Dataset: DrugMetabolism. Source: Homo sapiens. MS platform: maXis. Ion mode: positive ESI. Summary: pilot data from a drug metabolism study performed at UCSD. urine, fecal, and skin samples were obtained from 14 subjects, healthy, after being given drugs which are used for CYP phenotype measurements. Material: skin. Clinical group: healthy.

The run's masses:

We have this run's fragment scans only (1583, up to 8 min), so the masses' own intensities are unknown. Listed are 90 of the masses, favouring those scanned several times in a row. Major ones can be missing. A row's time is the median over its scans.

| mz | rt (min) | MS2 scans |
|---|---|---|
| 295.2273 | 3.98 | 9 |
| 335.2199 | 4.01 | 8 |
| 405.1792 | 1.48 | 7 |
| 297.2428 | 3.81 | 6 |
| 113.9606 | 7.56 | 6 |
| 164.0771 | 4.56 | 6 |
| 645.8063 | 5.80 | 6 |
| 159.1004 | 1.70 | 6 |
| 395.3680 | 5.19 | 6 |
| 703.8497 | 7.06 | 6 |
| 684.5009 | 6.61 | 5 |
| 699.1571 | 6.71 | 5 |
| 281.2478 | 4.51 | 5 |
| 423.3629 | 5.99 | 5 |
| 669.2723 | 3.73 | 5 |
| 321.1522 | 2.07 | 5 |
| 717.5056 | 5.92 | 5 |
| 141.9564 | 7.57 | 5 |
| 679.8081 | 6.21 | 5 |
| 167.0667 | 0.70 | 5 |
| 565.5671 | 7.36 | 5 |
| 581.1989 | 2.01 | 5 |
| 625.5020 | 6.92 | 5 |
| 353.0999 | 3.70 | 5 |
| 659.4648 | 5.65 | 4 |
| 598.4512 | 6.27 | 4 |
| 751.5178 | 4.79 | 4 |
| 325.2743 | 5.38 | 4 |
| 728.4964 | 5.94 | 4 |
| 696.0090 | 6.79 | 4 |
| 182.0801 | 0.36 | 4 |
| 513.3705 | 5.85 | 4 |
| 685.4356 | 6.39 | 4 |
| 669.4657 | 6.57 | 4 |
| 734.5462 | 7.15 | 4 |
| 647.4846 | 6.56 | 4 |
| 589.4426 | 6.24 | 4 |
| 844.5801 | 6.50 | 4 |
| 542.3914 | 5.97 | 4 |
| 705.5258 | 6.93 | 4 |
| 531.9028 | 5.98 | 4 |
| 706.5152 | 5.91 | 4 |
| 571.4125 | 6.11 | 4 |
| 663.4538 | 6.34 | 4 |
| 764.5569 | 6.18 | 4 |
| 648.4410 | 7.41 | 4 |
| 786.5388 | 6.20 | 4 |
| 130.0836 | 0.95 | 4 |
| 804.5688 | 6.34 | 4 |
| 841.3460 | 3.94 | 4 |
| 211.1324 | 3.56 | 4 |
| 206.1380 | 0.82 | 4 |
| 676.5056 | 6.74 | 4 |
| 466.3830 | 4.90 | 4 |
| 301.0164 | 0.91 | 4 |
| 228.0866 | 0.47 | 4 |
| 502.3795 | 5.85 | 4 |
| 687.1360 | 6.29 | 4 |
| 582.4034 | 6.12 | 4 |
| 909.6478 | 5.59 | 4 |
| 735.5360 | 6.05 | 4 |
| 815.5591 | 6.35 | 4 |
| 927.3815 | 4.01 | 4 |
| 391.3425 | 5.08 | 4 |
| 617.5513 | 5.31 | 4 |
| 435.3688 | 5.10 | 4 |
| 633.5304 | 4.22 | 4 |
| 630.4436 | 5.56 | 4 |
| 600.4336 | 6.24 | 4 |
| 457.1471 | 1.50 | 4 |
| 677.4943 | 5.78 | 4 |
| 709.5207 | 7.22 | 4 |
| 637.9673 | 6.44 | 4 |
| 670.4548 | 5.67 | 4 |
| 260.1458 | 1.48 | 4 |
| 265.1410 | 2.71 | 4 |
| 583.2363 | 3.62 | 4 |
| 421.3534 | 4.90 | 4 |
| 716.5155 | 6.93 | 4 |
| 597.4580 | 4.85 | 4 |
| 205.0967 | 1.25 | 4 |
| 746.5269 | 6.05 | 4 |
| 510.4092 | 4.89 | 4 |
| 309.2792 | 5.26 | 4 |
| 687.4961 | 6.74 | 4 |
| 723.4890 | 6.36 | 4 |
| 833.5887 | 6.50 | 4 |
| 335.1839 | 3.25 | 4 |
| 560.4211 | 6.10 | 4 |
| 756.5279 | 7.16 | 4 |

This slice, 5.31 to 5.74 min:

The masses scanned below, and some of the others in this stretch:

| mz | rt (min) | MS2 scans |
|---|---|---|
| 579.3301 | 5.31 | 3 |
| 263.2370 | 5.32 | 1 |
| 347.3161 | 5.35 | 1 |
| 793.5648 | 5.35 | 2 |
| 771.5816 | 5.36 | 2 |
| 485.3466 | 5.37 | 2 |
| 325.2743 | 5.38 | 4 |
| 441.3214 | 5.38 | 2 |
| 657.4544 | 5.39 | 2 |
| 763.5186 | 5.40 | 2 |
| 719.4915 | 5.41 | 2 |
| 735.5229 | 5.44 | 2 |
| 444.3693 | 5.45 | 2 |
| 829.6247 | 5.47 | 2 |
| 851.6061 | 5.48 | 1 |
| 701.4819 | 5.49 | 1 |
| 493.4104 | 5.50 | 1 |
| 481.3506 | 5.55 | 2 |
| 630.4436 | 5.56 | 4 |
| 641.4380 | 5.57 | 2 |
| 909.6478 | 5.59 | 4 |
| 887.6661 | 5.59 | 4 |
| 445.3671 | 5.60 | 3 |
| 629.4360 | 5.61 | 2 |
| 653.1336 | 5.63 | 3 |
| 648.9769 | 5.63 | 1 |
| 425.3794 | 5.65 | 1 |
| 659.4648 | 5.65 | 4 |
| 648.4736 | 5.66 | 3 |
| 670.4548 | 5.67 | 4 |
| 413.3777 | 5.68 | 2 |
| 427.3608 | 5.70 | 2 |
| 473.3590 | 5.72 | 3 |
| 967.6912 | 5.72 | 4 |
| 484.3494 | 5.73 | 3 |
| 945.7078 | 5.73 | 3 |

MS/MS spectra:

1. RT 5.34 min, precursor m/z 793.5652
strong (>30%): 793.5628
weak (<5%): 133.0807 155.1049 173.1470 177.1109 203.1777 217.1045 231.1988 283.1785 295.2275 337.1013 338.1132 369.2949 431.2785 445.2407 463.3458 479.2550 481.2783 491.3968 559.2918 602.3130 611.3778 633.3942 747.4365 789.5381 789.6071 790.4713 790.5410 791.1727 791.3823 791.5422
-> Best ion formula, uncertain: C40H82NaO13+. Another ion of the same compound would help confirm this.

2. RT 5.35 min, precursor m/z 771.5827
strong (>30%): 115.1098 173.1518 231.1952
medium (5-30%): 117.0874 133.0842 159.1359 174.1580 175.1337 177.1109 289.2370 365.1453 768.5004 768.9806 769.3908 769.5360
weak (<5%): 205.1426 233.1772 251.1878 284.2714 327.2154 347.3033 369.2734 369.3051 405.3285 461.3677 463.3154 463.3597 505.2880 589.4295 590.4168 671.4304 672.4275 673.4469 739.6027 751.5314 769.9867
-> Best ion formula, uncertain: C40H83O13+.
Fragment ions: m/z 365.1453 C15H25O10+; m/z 289.2370 C16H33O4+; m/z 231.1952 C13H27O3+; m/z 177.1109 C8H17O4+; m/z 173.1518 C10H21O2+; m/z 159.1359 C9H19O2+; m/z 133.0842 C6H13O3+; m/z 115.1098 C7H15O+
Possible structures for C40H82O13 [M+H]+ (probability): CCCCOC(C)COC(C)COC(C)COC(C)COC(C)COC(C)COC(C)COC(C)COC(C)COC(C)COC(C)COC(C)CO (0.19); CCCCOCC(C)OCC(C)OCC(C)OCC(C)OCC(C)OCC(C)OCC(C)OCC(C)OCC(C)OCC(C)OCC(C)OCC(C)O (0.13); CCCCOCCCOCCCOCCCOCCCOCCCOCCCOCCCOCCCOCCCOCCCOCCCOCCCO (0.12); CCCCCCCCCCCCCCCCOCCOCCOCCOCCOCCOCCOCCOCCOCCOCCOCCOCCO (0.05); something else (0.51)

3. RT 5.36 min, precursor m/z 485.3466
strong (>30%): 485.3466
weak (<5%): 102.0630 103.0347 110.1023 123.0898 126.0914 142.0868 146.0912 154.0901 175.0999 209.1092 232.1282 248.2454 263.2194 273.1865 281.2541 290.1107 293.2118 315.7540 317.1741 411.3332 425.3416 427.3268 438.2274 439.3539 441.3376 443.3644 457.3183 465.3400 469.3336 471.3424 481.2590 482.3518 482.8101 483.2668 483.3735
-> Mass differences fit HF to 465.3400. Small ions: 142.0868 C7H12NO2+.

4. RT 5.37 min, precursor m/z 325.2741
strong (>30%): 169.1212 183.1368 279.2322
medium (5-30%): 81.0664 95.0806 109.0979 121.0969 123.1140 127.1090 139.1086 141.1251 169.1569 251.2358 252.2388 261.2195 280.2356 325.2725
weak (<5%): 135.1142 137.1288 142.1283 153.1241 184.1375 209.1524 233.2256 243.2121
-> A weak lead: FA 18:2;O ethyl ester, C20H36O3, [M+H]+.
Fragment ions: m/z 325.2725 precursor; m/z 279.2322 C18H31O2+ (C2H6O lost); m/z 261.2195 C18H29O+; m/z 251.2358 C17H31O+ (C3H6O2 lost); m/z 233.2256 C17H29+ (C3H8O3 lost); m/z 183.1368 C11H19O2+; m/z 169.1569 C11H21O+; m/z 169.1212 C10H17O2+; m/z 141.1251 C9H17O+; m/z 135.1142 C10H15+

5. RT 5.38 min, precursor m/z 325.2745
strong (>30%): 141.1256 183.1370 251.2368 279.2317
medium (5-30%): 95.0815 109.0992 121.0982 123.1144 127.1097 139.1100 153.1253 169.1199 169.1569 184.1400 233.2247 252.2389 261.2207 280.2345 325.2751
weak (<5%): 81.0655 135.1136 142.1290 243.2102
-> A weak lead: FA 18:2;O ethyl ester, C20H36O3, [M+H]+.
Fragment ions: m/z 325.2751 precursor; m/z 279.2317 C18H31O2+ (C2H6O lost); m/z 261.2207 C18H29O+; m/z 251.2368 C17H31O+ (C3H6O2 lost); m/z 233.2247 C17H29+ (C3H8O3 lost); m/z 183.1370 C11H19O2+; m/z 169.1569 C11H21O+; m/z 169.1199 C10H17O2+; m/z 153.1253 C10H17O+; m/z 141.1256 C9H17O+; m/z 139.1100 C9H15O+; m/z 127.1097 C8H15O+; m/z 123.1144 C9H15+; m/z 109.0992 C8H13+

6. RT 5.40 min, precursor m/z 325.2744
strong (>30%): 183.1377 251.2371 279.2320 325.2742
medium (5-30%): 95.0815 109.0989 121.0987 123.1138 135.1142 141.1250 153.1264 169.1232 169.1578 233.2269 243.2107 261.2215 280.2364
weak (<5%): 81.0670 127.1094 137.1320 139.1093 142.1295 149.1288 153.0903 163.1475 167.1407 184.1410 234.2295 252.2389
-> A weak lead: FA 18:2;O ethyl ester, C20H36O3, [M+H]+.
Fragment ions: m/z 325.2742 precursor; m/z 279.2320 C18H31O2+ (C2H6O lost); m/z 261.2215 C18H29O+; m/z 251.2371 C17H31O+ (C3H6O2 lost); m/z 243.2107 C18H27+; m/z 233.2269 C17H29+ (C3H8O3 lost); m/z 183.1377 C11H19O2+; m/z 169.1578 C11H21O+; m/z 167.1407 C11H19O+; m/z 153.1264 C10H17O+; m/z 141.1250 C9H17O+; m/z 139.1093 C9H15O+; m/z 121.0987 C9H13+; m/z 109.0989 C8H13+

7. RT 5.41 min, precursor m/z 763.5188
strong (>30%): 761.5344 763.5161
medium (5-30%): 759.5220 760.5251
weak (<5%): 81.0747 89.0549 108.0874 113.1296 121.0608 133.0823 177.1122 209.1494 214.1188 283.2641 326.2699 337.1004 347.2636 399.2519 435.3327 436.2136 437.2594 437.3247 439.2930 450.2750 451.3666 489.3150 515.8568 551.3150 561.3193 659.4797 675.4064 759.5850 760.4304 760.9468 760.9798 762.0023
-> Best ion formula, uncertain: C42H77NaO8P+. Another ion of the same compound would help confirm this.

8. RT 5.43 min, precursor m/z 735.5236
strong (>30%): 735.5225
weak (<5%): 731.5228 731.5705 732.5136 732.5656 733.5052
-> Best ion formula, uncertain: C37H76NaO12+. Another ion of the same compound would help confirm this.

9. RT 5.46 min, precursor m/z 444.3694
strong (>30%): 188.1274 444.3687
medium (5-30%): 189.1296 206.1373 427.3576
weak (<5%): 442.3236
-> Ion C25H50NO5+, likely [M+H]+ of C25H49NO5; structure open. Class: Fatty Acyls.
Fragment ions: m/z 444.3687 precursor; m/z 206.1373 C9H20NO4+; m/z 188.1274 C9H18NO3+
Possible structures for C25H49NO5 [M+H]+ (probability): CCCCCCCCCCCCCCCC(=O)OCCCNC(=O)C(O)C(C)(C)CO (in silico) (0.21); CCCCCCCCCCCCCCCC(=O)OCC(C)(C)C(O)C(=O)NCCCO (0.06); something else (0.73)

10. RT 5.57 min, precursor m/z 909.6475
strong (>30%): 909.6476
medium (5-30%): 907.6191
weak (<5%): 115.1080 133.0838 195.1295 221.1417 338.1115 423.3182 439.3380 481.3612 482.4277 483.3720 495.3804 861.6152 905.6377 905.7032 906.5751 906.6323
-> Best ion formula, uncertain: C46H94NaO15+. Another ion of the same compound would help confirm this.

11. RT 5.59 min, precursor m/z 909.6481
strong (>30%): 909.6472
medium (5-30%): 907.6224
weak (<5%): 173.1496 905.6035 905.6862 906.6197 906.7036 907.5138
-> Best ion formula, uncertain: C46H94NaO15+. Another ion of the same compound would help confirm this.

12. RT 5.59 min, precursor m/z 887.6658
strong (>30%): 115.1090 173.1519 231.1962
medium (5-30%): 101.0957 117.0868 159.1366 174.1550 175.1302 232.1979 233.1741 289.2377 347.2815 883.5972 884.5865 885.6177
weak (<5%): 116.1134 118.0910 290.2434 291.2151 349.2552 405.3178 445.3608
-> Best ion formula, uncertain: C46H95O15+. Class: Organooxygen compounds.
Fragment ions: m/z 445.3608 C29H49O3+; m/z 291.2151 C15H31O5+; m/z 289.2377 C16H33O4+; m/z 233.1741 C12H25O4+; m/z 231.1962 C13H27O3+; m/z 175.1302 C9H19O3+; m/z 173.1519 C10H21O2+; m/z 159.1366 C9H19O2+; m/z 101.0957 C6H13O+
Possible structures for C46H94O15 [M+H]+ (probability): CCCCOCC(C)OCC(C)OCC(C)OCC(C)OCC(C)OCC(C)OCC(C)OCC(C)OCC(C)OCC(C)OCC(C)OCC(C)OCC(C)OCC(C)O (0.37); CCCCOC(C)COC(C)COC(C)COC(C)COC(C)COC(C)COC(C)COC(C)COC(C)COC(C)COC(C)COC(C)COC(C)COC(C)CO (0.14); something else (0.49)

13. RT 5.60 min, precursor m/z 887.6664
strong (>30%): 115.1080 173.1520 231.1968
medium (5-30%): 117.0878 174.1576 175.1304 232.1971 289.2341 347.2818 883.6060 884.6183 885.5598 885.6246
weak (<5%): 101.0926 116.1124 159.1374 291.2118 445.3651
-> Best ion formula, uncertain: C46H95O15+. This scan alone may not settle the call.

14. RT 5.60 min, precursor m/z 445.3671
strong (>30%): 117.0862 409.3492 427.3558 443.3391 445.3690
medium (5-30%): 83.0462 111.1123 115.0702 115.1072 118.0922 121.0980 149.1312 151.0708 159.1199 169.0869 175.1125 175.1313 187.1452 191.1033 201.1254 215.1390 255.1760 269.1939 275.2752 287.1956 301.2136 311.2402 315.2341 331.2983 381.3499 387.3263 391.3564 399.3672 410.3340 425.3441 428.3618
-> Best ion formula, uncertain: C29H49O3+.

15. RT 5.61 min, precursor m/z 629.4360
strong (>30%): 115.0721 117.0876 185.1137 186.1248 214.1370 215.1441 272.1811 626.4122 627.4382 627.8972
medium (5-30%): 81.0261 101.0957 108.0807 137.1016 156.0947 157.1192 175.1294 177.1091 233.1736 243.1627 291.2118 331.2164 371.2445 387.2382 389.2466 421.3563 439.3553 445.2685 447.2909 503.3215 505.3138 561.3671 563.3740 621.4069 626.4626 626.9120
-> Mass differences fit C5H8 to 561.3671. Small ions: 108.0807 C7H10N+.

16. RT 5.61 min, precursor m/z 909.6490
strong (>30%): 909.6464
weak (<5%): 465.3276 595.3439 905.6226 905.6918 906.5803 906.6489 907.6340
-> Best ion formula, uncertain: C46H94NaO15+. Another ion of the same compound would help confirm this.

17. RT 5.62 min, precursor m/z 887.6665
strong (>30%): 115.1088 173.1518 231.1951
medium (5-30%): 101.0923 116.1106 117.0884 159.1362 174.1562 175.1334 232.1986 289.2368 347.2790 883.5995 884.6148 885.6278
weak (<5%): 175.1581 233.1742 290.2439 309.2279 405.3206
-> Best ion formula, uncertain: C46H95O15+. Class: Organooxygen compounds.
Fragment ions: m/z 347.2790 C19H39O5+; m/z 289.2368 C16H33O4+; m/z 231.1951 C13H27O3+; m/z 175.1334 C9H19O3+; m/z 173.1518 C10H21O2+; m/z 159.1362 C9H19O2+
Possible structures for C46H94O15 [M+H]+ (probability): CCCCOCC(C)OCC(C)OCC(C)OCC(C)OCC(C)OCC(C)OCC(C)OCC(C)OCC(C)OCC(C)OCC(C)OCC(C)OCC(C)OCC(C)O (0.37); CCCCOC(C)COC(C)COC(C)COC(C)COC(C)COC(C)COC(C)COC(C)COC(C)COC(C)COC(C)COC(C)COC(C)COC(C)CO (0.14); something else (0.49)

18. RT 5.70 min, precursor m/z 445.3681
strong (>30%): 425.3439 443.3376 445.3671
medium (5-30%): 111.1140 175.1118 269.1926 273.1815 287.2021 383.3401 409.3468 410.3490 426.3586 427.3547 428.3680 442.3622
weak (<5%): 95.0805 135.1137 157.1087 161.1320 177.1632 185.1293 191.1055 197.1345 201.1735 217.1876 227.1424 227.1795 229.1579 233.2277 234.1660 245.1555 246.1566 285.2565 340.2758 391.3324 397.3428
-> Best ion formula, uncertain: C29H49O3+.

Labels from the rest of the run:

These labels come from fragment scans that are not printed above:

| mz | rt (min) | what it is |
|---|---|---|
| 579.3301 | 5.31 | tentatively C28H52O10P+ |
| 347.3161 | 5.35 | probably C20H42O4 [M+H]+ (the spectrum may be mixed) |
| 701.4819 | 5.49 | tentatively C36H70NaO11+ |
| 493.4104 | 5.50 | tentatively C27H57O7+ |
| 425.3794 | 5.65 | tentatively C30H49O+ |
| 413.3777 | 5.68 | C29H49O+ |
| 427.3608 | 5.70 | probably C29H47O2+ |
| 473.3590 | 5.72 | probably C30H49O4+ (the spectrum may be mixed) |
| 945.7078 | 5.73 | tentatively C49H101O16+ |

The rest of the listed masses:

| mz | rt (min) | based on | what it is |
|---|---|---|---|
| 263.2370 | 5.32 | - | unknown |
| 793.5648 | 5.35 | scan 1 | tentatively C40H82NaO13+ |
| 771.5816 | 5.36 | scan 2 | tentatively C40H83O13+ |
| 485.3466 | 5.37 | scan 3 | unknown |
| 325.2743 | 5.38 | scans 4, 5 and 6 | tentatively FA 18:2;O ethyl ester, C20H36O3 [M+H]+ |
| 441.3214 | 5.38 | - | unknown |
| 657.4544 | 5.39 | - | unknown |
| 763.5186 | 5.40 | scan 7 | tentatively C42H77NaO8P+ |
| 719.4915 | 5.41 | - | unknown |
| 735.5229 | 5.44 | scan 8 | tentatively C37H76NaO12+ |
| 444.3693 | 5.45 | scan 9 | probably C25H49NO5 [M+H]+ |
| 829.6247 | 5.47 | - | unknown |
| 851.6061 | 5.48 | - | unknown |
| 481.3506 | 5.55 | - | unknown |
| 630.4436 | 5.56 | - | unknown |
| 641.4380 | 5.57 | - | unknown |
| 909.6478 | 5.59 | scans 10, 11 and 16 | tentatively C46H94NaO15+ |
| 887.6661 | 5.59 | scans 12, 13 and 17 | tentatively C46H95O15+ |
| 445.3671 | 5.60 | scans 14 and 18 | tentatively C29H49O3+ |
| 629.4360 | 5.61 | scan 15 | unknown |
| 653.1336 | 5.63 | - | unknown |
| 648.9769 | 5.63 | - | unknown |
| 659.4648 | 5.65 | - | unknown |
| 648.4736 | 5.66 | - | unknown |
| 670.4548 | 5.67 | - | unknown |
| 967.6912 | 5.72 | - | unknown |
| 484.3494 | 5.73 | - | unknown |